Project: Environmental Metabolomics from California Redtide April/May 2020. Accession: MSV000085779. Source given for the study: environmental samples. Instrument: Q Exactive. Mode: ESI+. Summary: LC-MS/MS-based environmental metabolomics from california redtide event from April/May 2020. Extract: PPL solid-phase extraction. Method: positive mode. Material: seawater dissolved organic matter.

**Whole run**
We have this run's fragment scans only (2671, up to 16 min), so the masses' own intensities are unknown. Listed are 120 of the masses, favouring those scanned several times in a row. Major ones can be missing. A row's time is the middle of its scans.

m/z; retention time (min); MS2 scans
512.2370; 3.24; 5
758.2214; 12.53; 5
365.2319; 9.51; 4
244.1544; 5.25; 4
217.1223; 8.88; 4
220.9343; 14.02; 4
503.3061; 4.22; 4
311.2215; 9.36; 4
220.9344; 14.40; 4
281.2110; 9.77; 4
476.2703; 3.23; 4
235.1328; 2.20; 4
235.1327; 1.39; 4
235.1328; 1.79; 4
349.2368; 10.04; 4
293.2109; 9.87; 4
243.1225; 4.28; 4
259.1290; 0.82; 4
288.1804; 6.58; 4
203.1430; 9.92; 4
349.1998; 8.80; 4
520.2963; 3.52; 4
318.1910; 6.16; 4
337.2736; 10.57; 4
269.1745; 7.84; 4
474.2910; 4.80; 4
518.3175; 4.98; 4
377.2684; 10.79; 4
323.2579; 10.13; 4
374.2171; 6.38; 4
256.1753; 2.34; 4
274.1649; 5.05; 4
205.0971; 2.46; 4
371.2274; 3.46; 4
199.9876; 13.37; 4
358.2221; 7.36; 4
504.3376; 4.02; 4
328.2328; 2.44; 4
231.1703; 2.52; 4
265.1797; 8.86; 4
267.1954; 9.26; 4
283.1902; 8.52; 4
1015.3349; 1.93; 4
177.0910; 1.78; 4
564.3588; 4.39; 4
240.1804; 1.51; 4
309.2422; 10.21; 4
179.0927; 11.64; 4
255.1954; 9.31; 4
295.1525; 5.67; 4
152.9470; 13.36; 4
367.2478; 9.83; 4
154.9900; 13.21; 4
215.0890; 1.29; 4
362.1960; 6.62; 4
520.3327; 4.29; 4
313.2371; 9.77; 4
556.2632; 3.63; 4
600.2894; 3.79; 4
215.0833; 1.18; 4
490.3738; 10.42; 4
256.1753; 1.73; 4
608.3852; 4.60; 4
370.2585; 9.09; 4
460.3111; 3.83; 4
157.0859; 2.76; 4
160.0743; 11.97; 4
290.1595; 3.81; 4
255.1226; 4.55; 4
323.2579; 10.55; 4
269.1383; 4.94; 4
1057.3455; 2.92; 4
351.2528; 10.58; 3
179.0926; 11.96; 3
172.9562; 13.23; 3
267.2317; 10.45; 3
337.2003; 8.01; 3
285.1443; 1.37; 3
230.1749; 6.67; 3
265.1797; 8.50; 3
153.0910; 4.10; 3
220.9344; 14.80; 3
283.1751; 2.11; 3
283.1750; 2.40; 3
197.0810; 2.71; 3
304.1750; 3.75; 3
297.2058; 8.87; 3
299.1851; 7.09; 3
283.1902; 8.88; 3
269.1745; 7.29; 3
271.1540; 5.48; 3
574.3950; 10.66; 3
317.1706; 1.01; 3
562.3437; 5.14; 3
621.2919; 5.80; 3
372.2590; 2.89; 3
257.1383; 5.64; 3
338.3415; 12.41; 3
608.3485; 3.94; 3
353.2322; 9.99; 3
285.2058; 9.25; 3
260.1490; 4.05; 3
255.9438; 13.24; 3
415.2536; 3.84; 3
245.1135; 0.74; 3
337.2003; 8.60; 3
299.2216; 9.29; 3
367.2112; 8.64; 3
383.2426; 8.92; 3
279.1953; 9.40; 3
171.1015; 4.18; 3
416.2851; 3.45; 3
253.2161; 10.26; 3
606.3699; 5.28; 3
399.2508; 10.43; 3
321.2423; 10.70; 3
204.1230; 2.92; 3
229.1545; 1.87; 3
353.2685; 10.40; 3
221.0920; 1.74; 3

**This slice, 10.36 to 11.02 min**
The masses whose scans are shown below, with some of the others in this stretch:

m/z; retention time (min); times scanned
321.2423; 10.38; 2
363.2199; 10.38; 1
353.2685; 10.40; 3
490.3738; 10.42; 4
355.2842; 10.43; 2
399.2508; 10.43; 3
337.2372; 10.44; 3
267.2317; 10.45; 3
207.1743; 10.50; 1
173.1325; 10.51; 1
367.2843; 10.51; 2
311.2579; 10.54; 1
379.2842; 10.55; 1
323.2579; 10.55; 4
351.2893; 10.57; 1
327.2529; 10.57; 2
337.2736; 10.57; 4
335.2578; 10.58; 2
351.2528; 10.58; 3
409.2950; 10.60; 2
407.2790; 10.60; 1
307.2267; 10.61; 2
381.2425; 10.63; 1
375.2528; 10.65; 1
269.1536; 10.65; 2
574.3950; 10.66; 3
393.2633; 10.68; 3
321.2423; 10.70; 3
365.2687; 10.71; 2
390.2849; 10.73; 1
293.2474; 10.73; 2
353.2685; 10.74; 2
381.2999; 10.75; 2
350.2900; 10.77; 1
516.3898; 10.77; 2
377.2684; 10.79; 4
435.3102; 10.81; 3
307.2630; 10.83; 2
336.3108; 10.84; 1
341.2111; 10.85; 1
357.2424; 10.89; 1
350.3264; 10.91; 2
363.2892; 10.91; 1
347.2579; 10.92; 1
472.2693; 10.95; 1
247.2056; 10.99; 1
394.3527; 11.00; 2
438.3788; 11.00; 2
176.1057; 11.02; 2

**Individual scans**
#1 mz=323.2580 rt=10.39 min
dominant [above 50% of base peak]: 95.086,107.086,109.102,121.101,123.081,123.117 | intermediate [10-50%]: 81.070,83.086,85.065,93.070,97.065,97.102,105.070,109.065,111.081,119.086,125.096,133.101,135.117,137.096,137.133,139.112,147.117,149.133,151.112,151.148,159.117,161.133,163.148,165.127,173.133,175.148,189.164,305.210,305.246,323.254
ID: Composition C20H35O3+; not identified further. (p = 1.00).
Peak assignments: m/z 81.070 C6H9+; m/z 83.086 C6H11+; m/z 85.065 C5H9O+; m/z 93.070 C7H9+; m/z 95.086 C7H11+; m/z 97.065 C6H9O+; m/z 97.102 C7H13+; m/z 105.070 C8H9+; m/z 107.086 C8H11+; m/z 109.065 C7H9O+; m/z 109.102 C8H13+; m/z 111.081 C7H11O+; m/z 119.086 C9H11+; m/z 125.096 C8H13O+ loss of C12H22O2; m/z 137.133 C10H17+ loss of C10H18O3; m/z 139.112 C9H15O+ loss of C11H20O2; m/z 149.133 C11H17+ loss of C9H18O3; m/z 151.112 C10H15O+ loss of C10H20O2; m/z 151.148 C11H19+ loss of C9H16O3; m/z 159.117 C12H15+; m/z 161.133 C12H17+ loss of C8H18O3; m/z 163.148 C12H19+ loss of C8H16O3; m/z 165.127 C11H17O+ loss of C9H18O2; m/z 173.133 C13H17+; m/z 175.148 C13H19+ loss of C7H16O3; m/z 189.164 C14H21+ loss of C6H14O3

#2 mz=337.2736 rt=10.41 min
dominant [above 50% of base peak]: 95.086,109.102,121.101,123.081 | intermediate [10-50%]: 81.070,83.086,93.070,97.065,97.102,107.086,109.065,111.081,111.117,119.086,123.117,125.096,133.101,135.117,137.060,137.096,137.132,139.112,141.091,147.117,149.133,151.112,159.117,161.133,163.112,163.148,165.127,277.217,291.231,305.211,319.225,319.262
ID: Composition C21H37O3+; not identified further. (p = 0.98).
Peak assignments: m/z 81.070 C6H9+; m/z 83.086 C6H11+; m/z 93.070 C7H9+; m/z 95.086 C7H11+; m/z 97.065 C6H9O+; m/z 97.102 C7H13+; m/z 107.086 C8H11+; m/z 109.065 C7H9O+; m/z 109.102 C8H13+; m/z 111.081 C7H11O+; m/z 111.117 C8H15+; m/z 119.086 C9H11+; m/z 125.096 C8H13O+; m/z 137.060 C8H9O2+; m/z 137.132 C10H17+; m/z 139.112 C9H15O+ loss of C12H22O2; m/z 141.091 C8H13O2+ loss of C13H24O; m/z 149.133 C11H17+ loss of C10H20O3; m/z 151.112 C10H15O+ loss of C11H22O2; m/z 159.117 C12H15+; m/z 161.133 C12H17+ loss of C9H20O3; m/z 163.112 C11H15O+ loss of C10H22O2; m/z 163.148 C12H19+ loss of C9H18O3; m/z 165.127 C11H17O+ loss of C10H20O2; m/z 277.217 C18H29O2+ loss of C3H8O

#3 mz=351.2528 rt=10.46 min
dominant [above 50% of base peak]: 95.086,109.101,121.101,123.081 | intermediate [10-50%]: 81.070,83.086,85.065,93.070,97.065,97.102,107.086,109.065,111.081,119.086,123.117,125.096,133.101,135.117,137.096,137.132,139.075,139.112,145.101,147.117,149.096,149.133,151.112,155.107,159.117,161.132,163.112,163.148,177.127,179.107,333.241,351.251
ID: Composition C21H35O4+; not identified further. (p = 1.00).
Peak assignments: m/z 81.070 C6H9+; m/z 83.086 C6H11+; m/z 85.065 C5H9O+; m/z 93.070 C7H9+; m/z 95.086 C7H11+; m/z 97.065 C6H9O+; m/z 97.102 C7H13+; m/z 107.086 C8H11+; m/z 109.065 C7H9O+; m/z 109.101 C8H13+; m/z 111.081 C7H11O+; m/z 119.086 C9H11+; m/z 125.096 C8H13O+; m/z 137.132 C10H17+; m/z 139.075 C8H11O2+; m/z 139.112 C9H15O+; m/z 145.101 C11H13+; m/z 149.133 C11H17+; m/z 151.112 C10H15O+; m/z 155.107 C9H15O2+ loss of C12H20O2; m/z 159.117 C12H15+ loss of C9H20O4; m/z 161.132 C12H17+ loss of C9H18O4; m/z 163.112 C11H15O+ loss of C10H20O3; m/z 163.148 C12H19+ loss of C9H16O4; m/z 177.127 C12H17O+ loss of C9H18O3; m/z 179.107 C11H15O2+ loss of C10H20O2; m/z 351.251 C21H35O4+ (precursor)
Possible structures (probability): CCC1OC(=O)C(C)C(O)C(C)C(O)C(C)CC(C)C(=O)C(C)=CC1C as [M+H-H2O]+ 0.06; CCC1OC(=O)C(C)=CC(C)C(O)C(C)CC(C)C(=O)C(C)=CC1C as [M+H]+ 0.04; other 0.90

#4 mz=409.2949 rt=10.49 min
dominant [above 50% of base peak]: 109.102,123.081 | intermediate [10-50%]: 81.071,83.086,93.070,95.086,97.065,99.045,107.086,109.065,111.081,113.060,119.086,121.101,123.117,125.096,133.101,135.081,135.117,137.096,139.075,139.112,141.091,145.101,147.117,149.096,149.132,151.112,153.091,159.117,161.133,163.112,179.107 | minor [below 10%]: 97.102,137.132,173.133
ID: Composition C24H41O5+; not identified further. (p = 1.00).
Peak assignments: m/z 81.071 C6H9+; m/z 83.086 C6H11+; m/z 93.070 C7H9+; m/z 95.086 C7H11+; m/z 97.065 C6H9O+; m/z 97.102 C7H13+; m/z 99.045 C5H7O2+; m/z 107.086 C8H11+; m/z 109.065 C7H9O+; m/z 109.102 C8H13+; m/z 111.081 C7H11O+; m/z 113.060 C6H9O2+; m/z 119.086 C9H11+; m/z 125.096 C8H13O+; m/z 137.132 C10H17+; m/z 139.075 C8H11O2+; m/z 139.112 C9H15O+; m/z 141.091 C8H13O2+; m/z 145.101 C11H13+; m/z 149.132 C11H17+; m/z 151.112 C10H15O+; m/z 153.091 C9H13O2+; m/z 159.117 C12H15+; m/z 161.133 C12H17+; m/z 163.112 C11H15O+; m/z 173.133 C13H17+; m/z 179.107 C11H15O2+

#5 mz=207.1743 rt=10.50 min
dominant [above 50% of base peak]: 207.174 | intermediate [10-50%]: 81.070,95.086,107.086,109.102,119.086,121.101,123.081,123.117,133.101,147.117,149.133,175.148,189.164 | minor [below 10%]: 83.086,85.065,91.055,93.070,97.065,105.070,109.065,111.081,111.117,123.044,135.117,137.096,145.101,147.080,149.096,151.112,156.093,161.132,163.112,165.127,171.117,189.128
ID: Level 3: related to the [M+H]+ ion of b-Caryophyllene oxide, C=C1CCC2OC2(C)CCC2C1CC2(C)C, with -CH2 (-14.0157 Da). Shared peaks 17, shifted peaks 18. Likely C14H22O, observed as [M+H]+. Suggests one CH2 fewer (demethylated form or lower homolog). The formula is firmer than the structure.
Peak assignments: m/z 81.070 C6H9+ loss of C8H14O; m/z 83.086 C6H11+ loss of C8H12O; m/z 85.065 C5H9O+ loss of C9H14; m/z 91.055 C7H7+ loss of C7H16O; m/z 93.070 C7H9+ loss of C7H14O; m/z 95.086 C7H11+ loss of C7H12O; m/z 97.065 C6H9O+ loss of C8H14; m/z 105.070 C8H9+ loss of C6H14O; m/z 107.086 C8H11+ loss of C6H12O; m/z 109.065 C7H9O+ loss of C7H14; m/z 109.102 C8H13+ loss of C6H10O; m/z 111.081 C7H11O+ loss of C7H12; m/z 111.117 C8H15+ loss of C6H8O; m/z 119.086 C9H11+ loss of C5H12O; m/z 145.101 C11H13+; m/z 149.133 C11H17+ loss of C3H6O; m/z 151.112 C10H15O+ loss of C4H8; m/z 161.132 C12H17+ loss of C2H6O; m/z 165.127 C11H17O+ loss of C3H6; m/z 175.148 C13H19+ loss of CH4O; m/z 189.164 C14H21+ loss of H2O; m/z 207.174 C14H23O+ (precursor)

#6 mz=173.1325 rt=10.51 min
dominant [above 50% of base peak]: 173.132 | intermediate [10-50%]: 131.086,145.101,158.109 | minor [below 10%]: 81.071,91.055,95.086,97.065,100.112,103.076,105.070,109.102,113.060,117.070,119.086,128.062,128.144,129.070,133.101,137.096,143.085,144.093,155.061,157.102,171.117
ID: Composition C13H17+; not identified further. (p = 1.00).
Peak assignments: m/z 91.055 C7H7+ loss of C6H10; m/z 95.086 C7H11+ loss of C6H6; m/z 109.102 C8H13+ loss of C5H4; m/z 119.086 C9H11+ loss of C4H6; m/z 131.086 C10H11+ loss of C3H6; m/z 143.085 C11H11+ loss of C2H6; m/z 145.101 C11H13+ loss of C2H4; m/z 158.109 C12H14+•; m/z 173.132 C13H17+ (precursor)

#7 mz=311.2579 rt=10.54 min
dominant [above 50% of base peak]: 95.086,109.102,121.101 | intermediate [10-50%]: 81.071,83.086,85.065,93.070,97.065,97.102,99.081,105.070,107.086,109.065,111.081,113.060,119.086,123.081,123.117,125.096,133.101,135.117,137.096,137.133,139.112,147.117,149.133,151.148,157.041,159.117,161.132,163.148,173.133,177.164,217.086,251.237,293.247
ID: Composition C19H35O3+; not identified further. (p = 1.00).
Peak assignments: m/z 81.071 C6H9+; m/z 83.086 C6H11+; m/z 85.065 C5H9O+; m/z 93.070 C7H9+; m/z 95.086 C7H11+; m/z 97.065 C6H9O+; m/z 97.102 C7H13+; m/z 99.081 C6H11O+; m/z 105.070 C8H9+; m/z 107.086 C8H11+; m/z 109.065 C7H9O+; m/z 109.102 C8H13+; m/z 111.081 C7H11O+; m/z 113.060 C6H9O2+ loss of C13H26O; m/z 119.086 C9H11+; m/z 125.096 C8H13O+ loss of C11H22O2; m/z 137.133 C10H17+ loss of C9H18O3; m/z 139.112 C9H15O+ loss of C10H20O2; m/z 149.133 C11H17+ loss of C8H18O3; m/z 151.148 C11H19+ loss of C8H16O3; m/z 159.117 C12H15+; m/z 161.132 C12H17+; m/z 163.148 C12H19+ loss of C7H16O3; m/z 177.164 C13H21+ loss of C6H14O3; m/z 251.237 C17H31O+ loss of C2H4O2; m/z 293.247 C19H33O2+ loss of H2O

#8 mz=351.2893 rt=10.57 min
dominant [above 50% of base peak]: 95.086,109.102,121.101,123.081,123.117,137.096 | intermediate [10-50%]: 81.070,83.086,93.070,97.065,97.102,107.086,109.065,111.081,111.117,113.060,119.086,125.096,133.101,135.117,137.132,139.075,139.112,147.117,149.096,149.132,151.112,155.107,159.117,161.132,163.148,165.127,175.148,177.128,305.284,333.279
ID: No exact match. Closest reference: FA 20:3 ([M+H]+ 307.2632), shifted by +44.0262 (+C2H4O). 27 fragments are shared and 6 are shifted. Ion C22H39O3+, neutral C22H38O3. The scaffold is a hypothesis.
Peak assignments: m/z 81.070 C6H9+; m/z 83.086 C6H11+; m/z 93.070 C7H9+; m/z 95.086 C7H11+; m/z 97.065 C6H9O+; m/z 97.102 C7H13+; m/z 107.086 C8H11+; m/z 109.102 C8H13+; m/z 111.081 C7H11O+; m/z 111.117 C8H15+; m/z 119.086 C9H11+; m/z 125.096 C8H13O+; m/z 137.132 C10H17+; m/z 139.112 C9H15O+; m/z 149.132 C11H17+; m/z 151.112 C10H15O+; m/z 155.107 C9H15O2+ loss of C13H24O; m/z 159.117 C12H15+; m/z 161.132 C12H17+ loss of C10H22O3; m/z 163.148 C12H19+ loss of C10H20O3; m/z 165.127 C11H17O+ loss of C11H22O2; m/z 177.128 C12H17O+ loss of C10H22O2; m/z 333.279 C22H37O2+ loss of H2O

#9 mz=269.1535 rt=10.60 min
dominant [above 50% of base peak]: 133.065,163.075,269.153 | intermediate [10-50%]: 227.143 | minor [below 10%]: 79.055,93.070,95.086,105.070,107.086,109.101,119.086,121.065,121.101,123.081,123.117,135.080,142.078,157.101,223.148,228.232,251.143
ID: Composition C18H21O2+; not identified further. (p = 0.97).
Peak assignments: m/z 105.070 C8H9+ loss of C10H12O2; m/z 133.065 C9H9O+ loss of C9H12O; m/z 157.101 C12H13+ loss of C6H8O2; m/z 163.075 C10H11O2+ loss of C8H10; m/z 223.148 C17H19+ loss of CH2O2; m/z 227.143 C16H19O+ loss of C2H2O; m/z 269.153 C18H21O2+ (precursor)

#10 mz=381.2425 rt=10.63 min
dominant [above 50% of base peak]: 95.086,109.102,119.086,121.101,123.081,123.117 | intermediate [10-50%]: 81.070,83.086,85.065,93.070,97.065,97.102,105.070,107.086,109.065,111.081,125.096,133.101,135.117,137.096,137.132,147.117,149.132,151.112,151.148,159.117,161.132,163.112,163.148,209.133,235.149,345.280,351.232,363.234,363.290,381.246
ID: Best ion formula, uncertain: C25H33O3+. (p = 0.82).
Peak assignments: m/z 81.070 C6H9+; m/z 83.086 C6H11+; m/z 85.065 C5H9O+; m/z 93.070 C7H9+; m/z 95.086 C7H11+; m/z 97.065 C6H9O+; m/z 97.102 C7H13+; m/z 105.070 C8H9+; m/z 107.086 C8H11+; m/z 109.065 C7H9O+; m/z 109.102 C8H13+; m/z 111.081 C7H11O+; m/z 119.086 C9H11+; m/z 125.096 C8H13O+; m/z 137.132 C10H17+; m/z 149.132 C11H17+; m/z 151.112 C10H15O+; m/z 151.148 C11H19+; m/z 159.117 C12H15+; m/z 161.132 C12H17+; m/z 163.112 C11H15O+; m/z 163.148 C12H19+; m/z 209.133 C16H17+ loss of C9H16O3; m/z 235.149 C18H19+ loss of C7H14O3; m/z 363.234 C25H31O2+ loss of H2O; m/z 381.246 C25H33O3+ (precursor)

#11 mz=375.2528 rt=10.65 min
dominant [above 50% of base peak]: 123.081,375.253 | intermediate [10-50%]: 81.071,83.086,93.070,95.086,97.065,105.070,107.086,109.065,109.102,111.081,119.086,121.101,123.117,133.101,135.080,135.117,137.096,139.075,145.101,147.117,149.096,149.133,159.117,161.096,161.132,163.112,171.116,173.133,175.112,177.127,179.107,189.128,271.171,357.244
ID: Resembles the [M+H]+ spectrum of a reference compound (CC(C(=O)O)C1CCC2(C)C3C(=O)C=C4C(CCC(=O)C4(C)C)C3(C)CCC12C, m/z 401.2686); the precursor differs by -C2H2. 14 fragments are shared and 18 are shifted. Ion C23H35O4+, neutral C23H34O4. The formula is firmer than the structure.
Peak assignments: m/z 81.071 C6H9+; m/z 83.086 C6H11+; m/z 93.070 C7H9+; m/z 95.086 C7H11+; m/z 97.065 C6H9O+; m/z 105.070 C8H9+; m/z 107.086 C8H11+; m/z 109.065 C7H9O+; m/z 109.102 C8H13+; m/z 111.081 C7H11O+; m/z 119.086 C9H11+; m/z 145.101 C11H13+; m/z 149.133 C11H17+; m/z 159.117 C12H15+; m/z 161.096 C11H13O+; m/z 161.132 C12H17+; m/z 163.112 C11H15O+; m/z 171.116 C13H15+; m/z 173.133 C13H17+; m/z 175.112 C12H15O+; m/z 177.127 C12H17O+ loss of C11H18O3; m/z 179.107 C11H15O2+ loss of C12H20O2; m/z 189.128 C13H17O+ loss of C10H18O3; m/z 357.244 C23H33O3+ loss of H2O; m/z 375.253 C23H35O4+ (precursor)

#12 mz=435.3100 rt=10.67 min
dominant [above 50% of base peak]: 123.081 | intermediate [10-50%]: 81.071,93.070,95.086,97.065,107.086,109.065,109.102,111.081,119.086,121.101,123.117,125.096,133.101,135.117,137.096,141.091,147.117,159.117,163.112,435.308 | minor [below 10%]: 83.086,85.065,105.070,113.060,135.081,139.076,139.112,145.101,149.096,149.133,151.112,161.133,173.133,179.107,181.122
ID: Best ion formula, uncertain: C26H43O5+. (p = 0.65).
Peak assignments: m/z 81.071 C6H9+; m/z 83.086 C6H11+; m/z 85.065 C5H9O+; m/z 93.070 C7H9+; m/z 95.086 C7H11+; m/z 97.065 C6H9O+; m/z 105.070 C8H9+; m/z 107.086 C8H11+; m/z 109.065 C7H9O+; m/z 109.102 C8H13+; m/z 111.081 C7H11O+; m/z 113.060 C6H9O2+; m/z 119.086 C9H11+; m/z 125.096 C8H13O+; m/z 139.076 C8H11O2+; m/z 139.112 C9H15O+; m/z 141.091 C8H13O2+; m/z 145.101 C11H13+; m/z 149.133 C11H17+; m/z 151.112 C10H15O+; m/z 159.117 C12H15+; m/z 161.133 C12H17+; m/z 163.112 C11H15O+; m/z 173.133 C13H17+; m/z 179.107 C11H15O2+; m/z 181.122 C11H17O2+; m/z 435.308 C26H43O5+ (precursor)

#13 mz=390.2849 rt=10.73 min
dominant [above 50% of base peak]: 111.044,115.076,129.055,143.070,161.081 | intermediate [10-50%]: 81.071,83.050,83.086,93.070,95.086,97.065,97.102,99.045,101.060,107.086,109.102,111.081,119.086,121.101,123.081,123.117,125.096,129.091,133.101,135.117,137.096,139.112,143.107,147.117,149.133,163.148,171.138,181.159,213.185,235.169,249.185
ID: C20H40NO6+; most likely C20H36O6 as [M+NH4]+. No structure assigned. (p = 0.93). Class: Fatty Acyls.
Peak assignments: m/z 81.071 C6H9+; m/z 83.050 C5H7O+; m/z 83.086 C6H11+; m/z 93.070 C7H9+; m/z 95.086 C7H11+; m/z 97.065 C6H9O+; m/z 97.102 C7H13+; m/z 99.045 C5H7O2+; m/z 101.060 C5H9O2+; m/z 107.086 C8H11+; m/z 109.102 C8H13+; m/z 111.044 C6H7O2+; m/z 111.081 C7H11O+; m/z 115.076 C6H11O2+; m/z 119.086 C9H11+; m/z 125.096 C8H13O+; m/z 129.055 C6H9O3+; m/z 129.091 C7H13O2+; m/z 139.112 C9H15O+; m/z 143.070 C7H11O3+; m/z 143.107 C8H15O2+; m/z 149.133 C11H17+; m/z 161.081 C7H13O4+; m/z 163.148 C12H19+; m/z 171.138 C10H19O2+; m/z 181.159 C12H21O+; m/z 213.185 C13H25O2+ loss of C7H15NO4

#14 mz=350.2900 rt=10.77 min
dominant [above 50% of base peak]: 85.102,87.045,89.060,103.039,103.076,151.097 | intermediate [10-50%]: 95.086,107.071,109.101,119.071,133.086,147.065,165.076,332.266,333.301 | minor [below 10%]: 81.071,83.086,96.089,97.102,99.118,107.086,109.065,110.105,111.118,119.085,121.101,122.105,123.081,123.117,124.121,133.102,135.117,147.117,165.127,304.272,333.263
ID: C18H40NO5+; most likely C18H36O5 as [M+NH4]+. No structure assigned. (p = 0.97).
Peak assignments: m/z 81.071 C6H9+; m/z 83.086 C6H11+; m/z 85.102 C6H13+; m/z 87.045 C4H7O2+; m/z 95.086 C7H11+; m/z 97.102 C7H13+; m/z 99.118 C7H15+; m/z 103.039 C4H7O3+; m/z 103.076 C5H11O2+; m/z 107.071 C4H11O3+; m/z 107.086 C8H11+; m/z 109.101 C8H13+; m/z 111.118 C8H15+; m/z 119.071 C5H11O3+; m/z 119.085 C9H11+; m/z 147.065 C6H11O4+; m/z 151.097 C6H15O4+ loss of C12H25NO; m/z 165.076 C6H13O5+ loss of C12H27N; m/z 165.127 C11H17O+

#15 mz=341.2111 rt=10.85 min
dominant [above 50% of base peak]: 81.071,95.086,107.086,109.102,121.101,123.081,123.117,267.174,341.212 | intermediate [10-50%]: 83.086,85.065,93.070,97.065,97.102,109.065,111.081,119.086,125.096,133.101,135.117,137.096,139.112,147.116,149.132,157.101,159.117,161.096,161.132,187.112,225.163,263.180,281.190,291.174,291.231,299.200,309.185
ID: Composition C22H29O3+; not identified further. (p = 0.99).
Peak assignments: m/z 81.071 C6H9+; m/z 83.086 C6H11+; m/z 85.065 C5H9O+; m/z 93.070 C7H9+; m/z 95.086 C7H11+; m/z 97.065 C6H9O+; m/z 97.102 C7H13+; m/z 107.086 C8H11+; m/z 109.065 C7H9O+; m/z 109.102 C8H13+; m/z 111.081 C7H11O+; m/z 119.086 C9H11+; m/z 125.096 C8H13O+; m/z 139.112 C9H15O+; m/z 149.132 C11H17+ loss of C11H12O3; m/z 157.101 C12H13+ loss of C10H16O3; m/z 159.117 C12H15+ loss of C10H14O3; m/z 161.096 C11H13O+ loss of C11H16O2; m/z 161.132 C12H17+ loss of C10H12O3; m/z 187.112 C13H15O+ loss of C9H14O2; m/z 225.163 C17H21+ loss of C5H8O3; m/z 263.180 C20H23+ loss of C2H6O3; m/z 267.174 C19H23O+ loss of C3H6O2; m/z 291.174 C21H23O+; m/z 309.185 C21H25O2+ loss of CH4O; m/z 341.212 C22H29O3+ (precursor)

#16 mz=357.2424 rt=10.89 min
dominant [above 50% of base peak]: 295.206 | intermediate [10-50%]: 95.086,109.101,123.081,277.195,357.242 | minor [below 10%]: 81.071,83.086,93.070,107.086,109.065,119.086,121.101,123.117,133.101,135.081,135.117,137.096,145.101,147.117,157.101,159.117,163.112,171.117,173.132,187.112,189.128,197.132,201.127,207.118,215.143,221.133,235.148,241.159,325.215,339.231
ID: Composition C23H33O3+; not identified further. (p = 0.99). Class: Steroids and steroid derivatives.
Peak assignments: m/z 81.071 C6H9+; m/z 83.086 C6H11+; m/z 95.086 C7H11+; m/z 107.086 C8H11+; m/z 109.065 C7H9O+; m/z 109.101 C8H13+; m/z 119.086 C9H11+; m/z 159.117 C12H15+ loss of C11H18O3; m/z 187.112 C13H15O+ loss of C10H18O2; m/z 189.128 C13H17O+ loss of C10H16O2; m/z 241.159 C17H21O+ loss of C6H12O2; m/z 277.195 C21H25+; m/z 295.206 C21H27O+ loss of C2H6O2; m/z 357.242 C23H33O3+ (precursor)

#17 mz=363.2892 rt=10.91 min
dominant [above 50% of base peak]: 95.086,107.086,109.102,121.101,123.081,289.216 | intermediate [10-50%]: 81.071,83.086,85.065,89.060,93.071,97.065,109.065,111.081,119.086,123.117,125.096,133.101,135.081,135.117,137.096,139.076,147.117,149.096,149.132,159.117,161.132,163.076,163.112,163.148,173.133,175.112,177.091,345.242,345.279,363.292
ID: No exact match. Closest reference: FA 20:3 ([M+H]+ 307.2632), shifted by +56.0262 (+C3H4O). 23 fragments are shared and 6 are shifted. Formula C23H38O3, [M+H]+. The link is tentative.
Peak assignments: m/z 81.071 C6H9+; m/z 83.086 C6H11+; m/z 85.065 C5H9O+; m/z 93.071 C7H9+; m/z 95.086 C7H11+; m/z 97.065 C6H9O+; m/z 107.086 C8H11+; m/z 109.065 C7H9O+; m/z 109.102 C8H13+; m/z 111.081 C7H11O+; m/z 119.086 C9H11+; m/z 125.096 C8H13O+; m/z 149.132 C11H17+; m/z 159.117 C12H15+; m/z 161.132 C12H17+; m/z 163.112 C11H15O+; m/z 163.148 C12H19+; m/z 173.133 C13H17+ loss of C10H22O3; m/z 175.112 C12H15O+ loss of C11H24O2; m/z 363.292 C23H39O3+ (precursor)

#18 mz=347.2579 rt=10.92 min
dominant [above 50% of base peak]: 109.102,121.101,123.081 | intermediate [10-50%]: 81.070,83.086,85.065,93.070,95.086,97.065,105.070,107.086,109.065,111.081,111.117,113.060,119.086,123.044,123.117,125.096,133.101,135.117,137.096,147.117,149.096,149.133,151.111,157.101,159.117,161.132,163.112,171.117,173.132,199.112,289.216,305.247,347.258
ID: Composition C22H35O3+; not identified further. (p = 1.00).
Peak assignments: m/z 81.070 C6H9+; m/z 83.086 C6H11+; m/z 85.065 C5H9O+; m/z 93.070 C7H9+; m/z 95.086 C7H11+; m/z 97.065 C6H9O+; m/z 105.070 C8H9+; m/z 107.086 C8H11+; m/z 109.065 C7H9O+; m/z 109.102 C8H13+; m/z 111.081 C7H11O+; m/z 111.117 C8H15+; m/z 113.060 C6H9O2+; m/z 119.086 C9H11+; m/z 123.044 C7H7O2+; m/z 125.096 C8H13O+; m/z 149.133 C11H17+ loss of C11H18O3; m/z 151.111 C10H15O+ loss of C12H20O2; m/z 157.101 C12H13+ loss of C10H22O3; m/z 159.117 C12H15+ loss of C10H20O3; m/z 161.132 C12H17+ loss of C10H18O3; m/z 163.112 C11H15O+ loss of C11H20O2; m/z 171.117 C13H15+ loss of C9H20O3; m/z 173.132 C13H17+ loss of C9H18O3; m/z 347.258 C22H35O3+ (precursor)

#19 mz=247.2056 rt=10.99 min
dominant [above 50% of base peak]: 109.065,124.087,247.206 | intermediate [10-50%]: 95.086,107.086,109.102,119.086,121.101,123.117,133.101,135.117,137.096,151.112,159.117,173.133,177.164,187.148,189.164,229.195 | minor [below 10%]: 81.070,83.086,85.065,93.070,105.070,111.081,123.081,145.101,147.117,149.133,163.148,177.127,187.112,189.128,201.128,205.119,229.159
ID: Composition C17H27O+; not identified further. (p = 1.00).
Peak assignments: m/z 81.070 C6H9+ loss of C11H18O; m/z 83.086 C6H11+ loss of C11H16O; m/z 85.065 C5H9O+ loss of C12H18; m/z 93.070 C7H9+ loss of C10H18O; m/z 95.086 C7H11+ loss of C10H16O; m/z 105.070 C8H9+ loss of C9H18O; m/z 107.086 C8H11+ loss of C9H16O; m/z 109.065 C7H9O+ loss of C10H18; m/z 109.102 C8H13+ loss of C9H14O; m/z 111.081 C7H11O+ loss of C10H16; m/z 119.086 C9H11+ loss of C8H16O; m/z 145.101 C11H13+ loss of C6H14O; m/z 149.133 C11H17+ loss of C6H10O; m/z 151.112 C10H15O+ loss of C7H12; m/z 159.117 C12H15+ loss of C5H12O; m/z 163.148 C12H19+ loss of C5H8O; m/z 173.133 C13H17+ loss of C4H10O; m/z 177.127 C12H17O+ loss of C5H10; m/z 177.164 C13H21+ loss of C4H6O; m/z 187.148 C14H19+ loss of C3H8O; m/z 189.128 C13H17O+ loss of C4H10; m/z 189.164 C14H21+ loss of C3H6O; m/z 229.195 C17H25+ loss of H2O; m/z 247.206 C17H27O+ (precursor)

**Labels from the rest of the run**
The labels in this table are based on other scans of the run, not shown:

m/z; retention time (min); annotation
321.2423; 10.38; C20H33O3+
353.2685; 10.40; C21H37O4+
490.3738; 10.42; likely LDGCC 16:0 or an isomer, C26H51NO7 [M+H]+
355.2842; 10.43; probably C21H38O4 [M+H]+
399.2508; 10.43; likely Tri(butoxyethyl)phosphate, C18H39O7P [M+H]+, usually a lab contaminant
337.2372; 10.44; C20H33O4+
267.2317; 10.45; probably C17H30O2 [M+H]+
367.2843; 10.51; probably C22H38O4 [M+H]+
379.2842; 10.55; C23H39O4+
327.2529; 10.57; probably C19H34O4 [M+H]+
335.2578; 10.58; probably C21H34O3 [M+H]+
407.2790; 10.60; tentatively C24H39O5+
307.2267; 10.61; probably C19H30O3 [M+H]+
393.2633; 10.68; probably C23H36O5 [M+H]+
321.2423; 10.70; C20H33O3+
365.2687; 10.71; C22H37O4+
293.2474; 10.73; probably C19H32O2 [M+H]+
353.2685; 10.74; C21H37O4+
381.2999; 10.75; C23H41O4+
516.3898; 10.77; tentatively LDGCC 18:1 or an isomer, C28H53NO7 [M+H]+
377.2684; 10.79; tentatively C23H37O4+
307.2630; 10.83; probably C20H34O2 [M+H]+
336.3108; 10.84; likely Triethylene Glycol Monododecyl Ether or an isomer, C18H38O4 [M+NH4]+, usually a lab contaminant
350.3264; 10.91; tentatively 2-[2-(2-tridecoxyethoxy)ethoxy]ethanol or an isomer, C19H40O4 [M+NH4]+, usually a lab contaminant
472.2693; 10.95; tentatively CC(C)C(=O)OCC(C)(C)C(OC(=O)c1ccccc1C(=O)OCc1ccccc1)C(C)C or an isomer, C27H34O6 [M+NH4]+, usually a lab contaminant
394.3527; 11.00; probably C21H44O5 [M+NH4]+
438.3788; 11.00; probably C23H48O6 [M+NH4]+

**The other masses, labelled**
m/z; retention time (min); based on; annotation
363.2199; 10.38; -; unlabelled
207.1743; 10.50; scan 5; probably C14H22O [M+H]+
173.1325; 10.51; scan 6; C13H17+
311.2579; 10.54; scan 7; C19H35O3+
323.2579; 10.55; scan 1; C20H35O3+
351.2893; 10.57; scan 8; probably C22H38O3 [M+H]+
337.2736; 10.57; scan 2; C21H37O3+
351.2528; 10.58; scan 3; C21H35O4+
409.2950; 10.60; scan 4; C24H41O5+
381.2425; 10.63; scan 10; tentatively C25H33O3+
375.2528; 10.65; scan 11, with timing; probably [M+H-H2O]+ of the molecule that gives 393.2633 (C23H36O5)
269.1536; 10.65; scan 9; C18H21O2+
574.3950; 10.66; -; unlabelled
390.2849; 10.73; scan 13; probably C20H36O6 [M+NH4]+
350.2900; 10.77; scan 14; probably C18H36O5 [M+NH4]+
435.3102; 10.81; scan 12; tentatively C26H43O5+
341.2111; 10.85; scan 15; C22H29O3+
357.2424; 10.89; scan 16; C23H33O3+
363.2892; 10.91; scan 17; probably C23H38O3 [M+H]+
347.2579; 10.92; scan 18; C22H35O3+
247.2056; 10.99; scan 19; C17H27O+
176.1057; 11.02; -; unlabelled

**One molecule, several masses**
- At 10.68 min, 2 masses probably come from one molecule, C23H36O5: 393.2633 [M+H]+ and 375.2528 [M+H-H2O]+.